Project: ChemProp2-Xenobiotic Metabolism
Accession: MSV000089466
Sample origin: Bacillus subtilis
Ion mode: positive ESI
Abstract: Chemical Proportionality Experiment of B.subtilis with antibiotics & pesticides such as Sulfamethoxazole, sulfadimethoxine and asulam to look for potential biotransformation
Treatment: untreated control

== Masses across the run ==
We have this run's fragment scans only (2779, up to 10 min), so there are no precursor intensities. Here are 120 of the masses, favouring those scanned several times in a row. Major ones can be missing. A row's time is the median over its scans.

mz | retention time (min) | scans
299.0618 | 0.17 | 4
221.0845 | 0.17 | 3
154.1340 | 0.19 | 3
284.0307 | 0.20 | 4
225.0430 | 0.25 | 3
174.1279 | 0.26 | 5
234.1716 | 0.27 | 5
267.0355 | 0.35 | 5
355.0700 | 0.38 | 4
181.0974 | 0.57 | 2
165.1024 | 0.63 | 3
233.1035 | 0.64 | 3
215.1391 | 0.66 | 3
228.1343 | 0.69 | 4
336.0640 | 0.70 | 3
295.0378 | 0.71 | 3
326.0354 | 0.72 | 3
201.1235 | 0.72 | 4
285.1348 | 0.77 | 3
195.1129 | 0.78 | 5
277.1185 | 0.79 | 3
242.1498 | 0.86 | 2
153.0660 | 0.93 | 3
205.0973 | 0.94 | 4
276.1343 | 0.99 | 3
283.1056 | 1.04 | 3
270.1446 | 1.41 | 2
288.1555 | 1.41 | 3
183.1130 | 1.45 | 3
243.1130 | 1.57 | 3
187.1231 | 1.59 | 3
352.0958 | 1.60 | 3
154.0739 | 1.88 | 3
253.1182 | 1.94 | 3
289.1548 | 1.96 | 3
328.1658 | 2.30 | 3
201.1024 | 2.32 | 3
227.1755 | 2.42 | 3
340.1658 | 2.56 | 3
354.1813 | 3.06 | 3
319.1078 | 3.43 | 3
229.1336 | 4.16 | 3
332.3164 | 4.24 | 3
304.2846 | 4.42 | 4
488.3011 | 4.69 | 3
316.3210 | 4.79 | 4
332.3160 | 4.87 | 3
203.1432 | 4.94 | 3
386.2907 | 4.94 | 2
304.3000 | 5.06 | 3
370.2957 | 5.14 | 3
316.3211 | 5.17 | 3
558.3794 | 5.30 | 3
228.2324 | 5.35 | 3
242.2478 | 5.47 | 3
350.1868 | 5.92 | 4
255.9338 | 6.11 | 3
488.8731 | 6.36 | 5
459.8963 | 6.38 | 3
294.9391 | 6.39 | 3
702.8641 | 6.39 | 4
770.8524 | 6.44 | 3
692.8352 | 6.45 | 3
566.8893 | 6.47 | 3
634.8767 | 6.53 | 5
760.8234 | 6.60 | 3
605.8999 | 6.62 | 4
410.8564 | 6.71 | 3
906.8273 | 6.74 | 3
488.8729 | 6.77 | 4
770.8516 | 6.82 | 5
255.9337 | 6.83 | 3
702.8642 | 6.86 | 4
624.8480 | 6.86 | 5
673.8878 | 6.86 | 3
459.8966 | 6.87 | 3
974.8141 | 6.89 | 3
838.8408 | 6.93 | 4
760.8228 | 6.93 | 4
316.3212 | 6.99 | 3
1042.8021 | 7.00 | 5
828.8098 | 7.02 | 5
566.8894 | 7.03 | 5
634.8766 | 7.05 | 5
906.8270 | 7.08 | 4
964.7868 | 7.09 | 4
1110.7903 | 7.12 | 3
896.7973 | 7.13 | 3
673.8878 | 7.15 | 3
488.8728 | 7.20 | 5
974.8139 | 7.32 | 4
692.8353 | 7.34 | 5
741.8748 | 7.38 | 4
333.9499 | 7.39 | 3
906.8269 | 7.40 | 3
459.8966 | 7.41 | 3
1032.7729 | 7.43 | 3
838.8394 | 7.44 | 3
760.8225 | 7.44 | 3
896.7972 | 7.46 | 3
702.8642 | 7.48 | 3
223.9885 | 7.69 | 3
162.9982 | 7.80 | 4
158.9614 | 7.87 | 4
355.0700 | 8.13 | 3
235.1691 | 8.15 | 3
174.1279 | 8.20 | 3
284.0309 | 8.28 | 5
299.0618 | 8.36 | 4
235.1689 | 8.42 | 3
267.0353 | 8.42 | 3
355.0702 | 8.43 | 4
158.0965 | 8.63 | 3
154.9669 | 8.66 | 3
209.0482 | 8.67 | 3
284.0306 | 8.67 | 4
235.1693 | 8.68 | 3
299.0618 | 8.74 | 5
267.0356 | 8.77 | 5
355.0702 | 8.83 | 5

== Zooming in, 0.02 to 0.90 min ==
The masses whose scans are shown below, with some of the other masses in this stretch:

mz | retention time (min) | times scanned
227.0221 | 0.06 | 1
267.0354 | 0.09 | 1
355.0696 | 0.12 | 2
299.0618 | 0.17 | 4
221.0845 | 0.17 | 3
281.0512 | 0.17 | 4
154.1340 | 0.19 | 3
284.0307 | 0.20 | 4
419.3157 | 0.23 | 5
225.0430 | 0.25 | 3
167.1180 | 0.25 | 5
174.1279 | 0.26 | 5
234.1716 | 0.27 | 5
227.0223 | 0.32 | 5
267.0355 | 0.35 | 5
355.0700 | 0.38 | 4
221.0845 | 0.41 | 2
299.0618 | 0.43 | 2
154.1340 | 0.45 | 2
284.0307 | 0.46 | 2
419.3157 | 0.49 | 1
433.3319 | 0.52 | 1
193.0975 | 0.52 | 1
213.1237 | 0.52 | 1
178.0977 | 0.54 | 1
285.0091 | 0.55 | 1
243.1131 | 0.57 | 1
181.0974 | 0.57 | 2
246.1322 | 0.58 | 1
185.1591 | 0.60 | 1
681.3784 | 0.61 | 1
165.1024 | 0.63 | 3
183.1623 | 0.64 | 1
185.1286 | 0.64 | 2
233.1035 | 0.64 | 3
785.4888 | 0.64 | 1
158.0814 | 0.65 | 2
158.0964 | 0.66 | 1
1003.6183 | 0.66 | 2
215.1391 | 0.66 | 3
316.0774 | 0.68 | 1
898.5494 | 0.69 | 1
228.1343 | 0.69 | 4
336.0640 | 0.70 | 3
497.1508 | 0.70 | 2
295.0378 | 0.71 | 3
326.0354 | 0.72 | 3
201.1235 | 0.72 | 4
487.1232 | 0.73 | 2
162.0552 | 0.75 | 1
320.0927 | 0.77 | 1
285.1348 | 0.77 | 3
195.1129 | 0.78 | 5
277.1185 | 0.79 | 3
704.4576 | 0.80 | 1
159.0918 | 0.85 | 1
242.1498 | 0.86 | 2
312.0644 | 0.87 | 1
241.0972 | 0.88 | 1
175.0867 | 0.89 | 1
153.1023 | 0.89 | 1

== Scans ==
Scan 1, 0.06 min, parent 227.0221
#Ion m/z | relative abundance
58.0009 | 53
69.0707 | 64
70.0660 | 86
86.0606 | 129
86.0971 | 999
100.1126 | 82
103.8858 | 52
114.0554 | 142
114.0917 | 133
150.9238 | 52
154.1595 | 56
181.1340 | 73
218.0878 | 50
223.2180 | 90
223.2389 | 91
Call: No confident formula. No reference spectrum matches.

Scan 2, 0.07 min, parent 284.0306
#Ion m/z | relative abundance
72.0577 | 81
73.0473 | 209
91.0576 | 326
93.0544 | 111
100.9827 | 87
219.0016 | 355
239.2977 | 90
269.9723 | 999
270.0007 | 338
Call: Likely inorganic or metal-containing ion. This scan alone may not settle the call. Estimated probability 0.51.

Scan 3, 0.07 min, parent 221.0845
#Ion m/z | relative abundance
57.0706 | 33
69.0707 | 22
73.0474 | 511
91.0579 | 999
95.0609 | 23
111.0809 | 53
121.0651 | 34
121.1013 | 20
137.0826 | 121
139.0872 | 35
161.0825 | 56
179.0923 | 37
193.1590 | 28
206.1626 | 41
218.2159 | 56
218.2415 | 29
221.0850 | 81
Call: Likely metal adduct ion. Estimated probability 0.97.

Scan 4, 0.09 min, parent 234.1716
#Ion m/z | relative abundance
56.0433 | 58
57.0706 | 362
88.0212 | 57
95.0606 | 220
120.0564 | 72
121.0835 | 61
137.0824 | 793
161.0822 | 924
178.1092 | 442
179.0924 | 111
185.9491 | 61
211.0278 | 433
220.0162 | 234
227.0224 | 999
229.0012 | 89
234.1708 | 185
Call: Neutral losses: C4H8 to 178.1092. C12H20N5+; most likely C12H19N5 as [M+H]+. No structure assigned. Estimated probability 0.73.

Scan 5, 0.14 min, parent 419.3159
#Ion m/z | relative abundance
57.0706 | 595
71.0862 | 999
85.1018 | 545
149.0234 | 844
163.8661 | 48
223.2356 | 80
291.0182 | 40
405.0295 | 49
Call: C26H43O4+; most likely C26H42O4 as [M+H]+. No structure assigned. Estimated probability 0.97. Class: Benzene and substituted derivatives.

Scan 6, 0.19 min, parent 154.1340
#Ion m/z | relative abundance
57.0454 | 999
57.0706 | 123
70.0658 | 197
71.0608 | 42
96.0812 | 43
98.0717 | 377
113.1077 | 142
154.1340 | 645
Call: Neutral losses: C4H8 to 98.0717. C8H16N3+; most likely C8H15N3 as [M+H]+. No structure assigned. Estimated probability 0.89.

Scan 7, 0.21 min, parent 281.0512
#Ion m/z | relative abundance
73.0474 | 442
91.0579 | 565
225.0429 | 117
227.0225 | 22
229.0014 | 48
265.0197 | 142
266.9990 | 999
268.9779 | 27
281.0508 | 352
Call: Likely siloxane background ion. Estimated probability 0.95.

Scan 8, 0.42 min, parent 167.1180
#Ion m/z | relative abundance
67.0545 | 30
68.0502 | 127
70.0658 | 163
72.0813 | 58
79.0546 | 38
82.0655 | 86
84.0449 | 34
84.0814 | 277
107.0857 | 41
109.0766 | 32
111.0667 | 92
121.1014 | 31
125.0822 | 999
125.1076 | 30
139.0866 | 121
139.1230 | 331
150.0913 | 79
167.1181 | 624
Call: Neutral losses: CO to 139.1230, C2H4 to 139.0866. Ion formula C9H15N2O+; adduct and structure open. Estimated probability 0.99.

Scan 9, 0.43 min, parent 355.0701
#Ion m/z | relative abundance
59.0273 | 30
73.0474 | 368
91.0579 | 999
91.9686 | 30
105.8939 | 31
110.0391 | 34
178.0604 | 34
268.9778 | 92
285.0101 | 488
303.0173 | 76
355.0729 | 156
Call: Likely siloxane background ion. Estimated probability 0.95.

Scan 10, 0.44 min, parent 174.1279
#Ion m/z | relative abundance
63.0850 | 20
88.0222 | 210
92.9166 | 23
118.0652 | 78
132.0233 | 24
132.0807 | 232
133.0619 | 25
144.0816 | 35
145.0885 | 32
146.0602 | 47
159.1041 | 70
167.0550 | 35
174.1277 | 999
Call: Neutral losses: C3H6 to 132.0807, C4H8 to 118.0652. [M+H]+ of C12H15N; best candidate, uncertain: 2,2,4-Trimethyl-1,2-dihydroquinoline, CC1=CC(C)(C)Nc2ccccc21. Estimated probability 0.65.
Possible structures for C12H15N [M+H]+ (probability): 2,2,4-Trimethyl-1,2-dihydroquinoline, CC1=CC(C)(C)Nc2ccccc21: 65%; none of these: 35%

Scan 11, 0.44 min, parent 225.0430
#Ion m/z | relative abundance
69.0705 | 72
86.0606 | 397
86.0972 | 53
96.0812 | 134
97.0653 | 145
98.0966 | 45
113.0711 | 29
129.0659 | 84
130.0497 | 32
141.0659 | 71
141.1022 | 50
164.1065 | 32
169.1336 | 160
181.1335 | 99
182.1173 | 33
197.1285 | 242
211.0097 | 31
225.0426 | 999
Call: By mass alone: 113.0711 C5H9N2O+, 97.0653 C6H9O+, 86.0606 C4H8NO+, 69.0705 C5H9+. No confident formula. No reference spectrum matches.

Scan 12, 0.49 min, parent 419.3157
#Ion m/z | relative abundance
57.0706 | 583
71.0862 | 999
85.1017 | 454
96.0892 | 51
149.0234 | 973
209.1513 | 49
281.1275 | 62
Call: C26H43O4+; most likely C26H42O4 as [M+H]+. No structure assigned. Estimated probability 0.98. Class: Benzene and substituted derivatives.

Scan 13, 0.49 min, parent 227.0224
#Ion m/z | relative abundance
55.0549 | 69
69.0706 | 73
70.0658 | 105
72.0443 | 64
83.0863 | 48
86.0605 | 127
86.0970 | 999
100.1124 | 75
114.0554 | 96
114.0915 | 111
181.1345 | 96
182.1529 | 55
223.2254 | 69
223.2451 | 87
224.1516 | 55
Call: By mass alone: 72.0443 C3H6NO+. No confident formula. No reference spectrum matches.

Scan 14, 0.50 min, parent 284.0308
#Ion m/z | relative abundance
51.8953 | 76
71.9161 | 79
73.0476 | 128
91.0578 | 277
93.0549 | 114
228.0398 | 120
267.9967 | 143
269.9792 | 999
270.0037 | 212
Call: Likely inorganic or metal-containing ion. This scan alone may not settle the call. Estimated probability 0.77.

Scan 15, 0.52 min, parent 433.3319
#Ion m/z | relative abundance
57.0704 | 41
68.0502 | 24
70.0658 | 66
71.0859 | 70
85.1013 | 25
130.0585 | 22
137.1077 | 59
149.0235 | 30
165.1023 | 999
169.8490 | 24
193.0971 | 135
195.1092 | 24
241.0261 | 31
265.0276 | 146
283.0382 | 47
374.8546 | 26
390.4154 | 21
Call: Best ion formula, uncertain: C27H45O4+. The call may need more than this one scan. Some main peaks are unassigned, so the spectrum may be mixed.

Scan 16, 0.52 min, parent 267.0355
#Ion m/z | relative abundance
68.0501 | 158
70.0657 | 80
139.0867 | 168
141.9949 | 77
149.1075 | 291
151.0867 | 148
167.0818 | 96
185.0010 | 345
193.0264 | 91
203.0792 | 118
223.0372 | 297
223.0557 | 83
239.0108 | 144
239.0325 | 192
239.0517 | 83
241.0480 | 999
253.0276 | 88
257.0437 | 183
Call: Reads as iron adduct ion (FeC8H19O4S+). Estimated probability 0.80.

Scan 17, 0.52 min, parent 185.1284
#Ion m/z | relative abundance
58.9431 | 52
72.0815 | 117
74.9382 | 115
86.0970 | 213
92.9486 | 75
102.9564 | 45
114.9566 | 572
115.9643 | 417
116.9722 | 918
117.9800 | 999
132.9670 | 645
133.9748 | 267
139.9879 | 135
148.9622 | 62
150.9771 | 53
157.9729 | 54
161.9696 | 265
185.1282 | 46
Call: Ion formula C9H17N2O2+; adduct and structure open. This scan alone may not settle the call. Some main peaks are unassigned, so the spectrum may be mixed.

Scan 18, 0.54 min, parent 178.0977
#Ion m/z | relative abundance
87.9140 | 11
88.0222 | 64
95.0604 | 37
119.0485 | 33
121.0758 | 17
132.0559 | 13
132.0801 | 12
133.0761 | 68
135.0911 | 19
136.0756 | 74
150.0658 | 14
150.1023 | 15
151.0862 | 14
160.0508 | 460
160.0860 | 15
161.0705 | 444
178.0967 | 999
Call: Neutral losses: NH3 to 161.0705, CH3NO to 133.0761. Best ion formula, uncertain: C9H12N3O+. Estimated probability 0.76.

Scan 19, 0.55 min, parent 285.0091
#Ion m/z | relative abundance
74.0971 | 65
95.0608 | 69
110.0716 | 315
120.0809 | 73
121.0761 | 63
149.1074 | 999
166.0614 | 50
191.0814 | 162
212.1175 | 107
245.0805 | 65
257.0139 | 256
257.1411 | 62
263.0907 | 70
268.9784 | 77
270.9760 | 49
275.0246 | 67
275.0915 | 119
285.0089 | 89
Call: Neutral losses: CO to 257.0139. No confident formula. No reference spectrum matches.

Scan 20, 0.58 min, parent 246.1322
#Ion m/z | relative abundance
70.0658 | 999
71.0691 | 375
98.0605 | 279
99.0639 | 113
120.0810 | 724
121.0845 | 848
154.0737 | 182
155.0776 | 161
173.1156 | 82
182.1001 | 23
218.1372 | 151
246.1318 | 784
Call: Neutral losses: CO to 218.1372. Ion formula C14H17N2O2+; adduct and structure open. What was isolated is the M+1 isotope of that ion. Estimated probability 0.94.

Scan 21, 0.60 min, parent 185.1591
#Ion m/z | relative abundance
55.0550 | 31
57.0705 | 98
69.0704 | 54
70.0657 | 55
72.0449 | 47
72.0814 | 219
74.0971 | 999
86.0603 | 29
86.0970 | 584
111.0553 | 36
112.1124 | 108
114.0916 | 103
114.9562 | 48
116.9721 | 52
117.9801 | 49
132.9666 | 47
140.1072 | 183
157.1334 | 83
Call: No confident formula. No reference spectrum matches.

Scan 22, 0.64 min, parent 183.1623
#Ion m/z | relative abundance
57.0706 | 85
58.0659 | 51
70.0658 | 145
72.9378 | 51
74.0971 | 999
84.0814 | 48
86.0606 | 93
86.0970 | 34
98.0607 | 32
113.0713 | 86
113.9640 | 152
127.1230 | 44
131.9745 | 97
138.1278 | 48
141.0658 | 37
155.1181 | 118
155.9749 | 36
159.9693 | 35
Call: No confident formula. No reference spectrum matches.

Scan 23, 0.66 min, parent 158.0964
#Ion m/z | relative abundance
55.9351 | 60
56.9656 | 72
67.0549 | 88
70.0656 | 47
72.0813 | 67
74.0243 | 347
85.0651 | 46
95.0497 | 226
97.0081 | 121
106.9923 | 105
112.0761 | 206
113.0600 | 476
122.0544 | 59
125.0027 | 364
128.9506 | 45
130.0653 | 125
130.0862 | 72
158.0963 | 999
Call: Neutral losses: C2H4 to 130.0653. By mass alone: 130.0653 C9H8N+, 70.0656 C4H8N+. Possible markers: 130.0653 (indole methylene). No confident formula. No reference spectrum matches.

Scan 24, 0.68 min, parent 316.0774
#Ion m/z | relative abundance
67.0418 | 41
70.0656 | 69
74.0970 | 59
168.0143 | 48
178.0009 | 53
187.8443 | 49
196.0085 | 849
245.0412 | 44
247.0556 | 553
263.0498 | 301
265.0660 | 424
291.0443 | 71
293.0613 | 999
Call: By mass alone: 74.0970 C4H12N+, 70.0656 C4H8N+. No confident formula. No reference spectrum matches.

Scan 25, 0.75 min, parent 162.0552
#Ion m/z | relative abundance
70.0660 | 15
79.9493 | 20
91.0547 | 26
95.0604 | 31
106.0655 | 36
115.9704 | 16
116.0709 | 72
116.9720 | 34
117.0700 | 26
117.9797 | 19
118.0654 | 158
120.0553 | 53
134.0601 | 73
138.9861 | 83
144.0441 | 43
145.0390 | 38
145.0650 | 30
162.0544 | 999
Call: Neutral losses: H2O to 144.0441, CO to 134.0601, CO2 to 118.0654. C9H8NO2+; most likely C9H7NO2 as [M+H]+. No structure assigned.

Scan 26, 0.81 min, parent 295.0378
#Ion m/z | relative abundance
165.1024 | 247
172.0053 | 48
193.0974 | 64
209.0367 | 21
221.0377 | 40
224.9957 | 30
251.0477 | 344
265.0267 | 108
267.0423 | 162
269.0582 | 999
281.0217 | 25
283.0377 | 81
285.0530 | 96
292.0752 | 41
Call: Neutral losses: CO to 267.0423, CH2O to 265.0267, CO2 to 251.0477. No confident formula. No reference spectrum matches.

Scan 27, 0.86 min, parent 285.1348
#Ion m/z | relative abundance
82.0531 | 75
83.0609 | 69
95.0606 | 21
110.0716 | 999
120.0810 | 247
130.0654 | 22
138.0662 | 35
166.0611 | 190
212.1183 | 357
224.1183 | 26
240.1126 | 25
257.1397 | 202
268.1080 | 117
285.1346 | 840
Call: Neutral losses: NH3 to 268.1080, CO to 257.1397. Likely CYCLO(-HIS-PHE), O=C1NC(Cc2cnc[nH]2)C(=O)NC1Cc1ccccc1 or a close isomer (C15H16N4O2, [M+H]+). Estimated probability 0.71. Class: Carboxylic acids and derivatives.

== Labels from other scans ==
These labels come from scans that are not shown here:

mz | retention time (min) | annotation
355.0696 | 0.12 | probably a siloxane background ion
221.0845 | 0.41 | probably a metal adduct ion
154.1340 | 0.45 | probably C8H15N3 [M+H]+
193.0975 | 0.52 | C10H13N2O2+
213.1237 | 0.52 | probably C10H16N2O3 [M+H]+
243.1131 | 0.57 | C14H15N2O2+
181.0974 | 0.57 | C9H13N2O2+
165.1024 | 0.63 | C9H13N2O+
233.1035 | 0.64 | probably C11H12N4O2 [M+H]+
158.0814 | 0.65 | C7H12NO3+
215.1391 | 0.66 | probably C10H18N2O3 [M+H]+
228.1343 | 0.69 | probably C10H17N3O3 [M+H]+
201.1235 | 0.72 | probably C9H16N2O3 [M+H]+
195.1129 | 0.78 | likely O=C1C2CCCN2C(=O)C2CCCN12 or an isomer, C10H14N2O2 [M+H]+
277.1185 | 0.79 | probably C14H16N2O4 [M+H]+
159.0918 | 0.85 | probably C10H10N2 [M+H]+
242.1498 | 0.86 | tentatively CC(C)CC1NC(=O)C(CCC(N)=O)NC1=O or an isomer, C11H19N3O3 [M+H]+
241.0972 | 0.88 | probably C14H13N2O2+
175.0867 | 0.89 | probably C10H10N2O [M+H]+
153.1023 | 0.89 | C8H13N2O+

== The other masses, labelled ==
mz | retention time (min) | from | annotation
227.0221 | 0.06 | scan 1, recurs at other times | unknown (perhaps background, or a peak's tail)
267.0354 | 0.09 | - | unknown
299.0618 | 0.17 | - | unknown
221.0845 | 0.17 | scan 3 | probably a metal adduct ion
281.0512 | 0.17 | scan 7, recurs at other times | probably a siloxane background ion (perhaps background, or a peak's tail)
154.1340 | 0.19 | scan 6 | probably C8H15N3 [M+H]+
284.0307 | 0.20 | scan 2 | probably an inorganic or metal-containing ion
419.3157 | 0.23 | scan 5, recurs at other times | probably C26H42O4 [M+H]+ (perhaps background, or a peak's tail)
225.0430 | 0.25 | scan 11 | unknown
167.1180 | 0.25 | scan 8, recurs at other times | C9H15N2O+ (perhaps background, or a peak's tail)
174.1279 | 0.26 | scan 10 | tentatively 2,2,4-Trimethyl-1,2-dihydroquinoline, C12H15N [M+H]+, usually a lab contaminant
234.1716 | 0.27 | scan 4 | probably C12H19N5 [M+H]+
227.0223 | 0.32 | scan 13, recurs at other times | unknown (perhaps background, or a peak's tail)
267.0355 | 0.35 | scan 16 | probably an iron adduct ion
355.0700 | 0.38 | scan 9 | probably a siloxane background ion
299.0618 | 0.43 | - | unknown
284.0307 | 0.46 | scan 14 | probably an inorganic or metal-containing ion
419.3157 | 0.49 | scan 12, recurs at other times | probably C26H42O4 [M+H]+ (perhaps background, or a peak's tail)
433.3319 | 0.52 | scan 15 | tentatively C27H45O4+ (the spectrum may be mixed)
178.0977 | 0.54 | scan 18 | tentatively C9H12N3O+
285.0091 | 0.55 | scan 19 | unknown
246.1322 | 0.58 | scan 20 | perhaps an isotope peak of C14H17N2O2+
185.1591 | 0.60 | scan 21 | unknown
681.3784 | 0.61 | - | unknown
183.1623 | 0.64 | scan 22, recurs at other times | unknown (perhaps background, or a peak's tail)
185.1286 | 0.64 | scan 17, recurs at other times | probably C9H17N2O2+ (the spectrum may be mixed) (perhaps background, or a peak's tail)
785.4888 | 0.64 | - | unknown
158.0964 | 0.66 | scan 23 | unknown
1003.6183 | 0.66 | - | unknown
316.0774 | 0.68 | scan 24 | unknown
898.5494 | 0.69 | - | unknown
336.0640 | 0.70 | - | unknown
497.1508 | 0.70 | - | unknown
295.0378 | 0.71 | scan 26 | unknown
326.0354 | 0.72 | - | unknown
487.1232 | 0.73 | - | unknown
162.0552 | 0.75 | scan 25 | probably C9H7NO2 [M+H]+
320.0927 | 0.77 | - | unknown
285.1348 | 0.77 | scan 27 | likely CYCLO(-HIS-PHE) or an isomer, C15H16N4O2 [M+H]+
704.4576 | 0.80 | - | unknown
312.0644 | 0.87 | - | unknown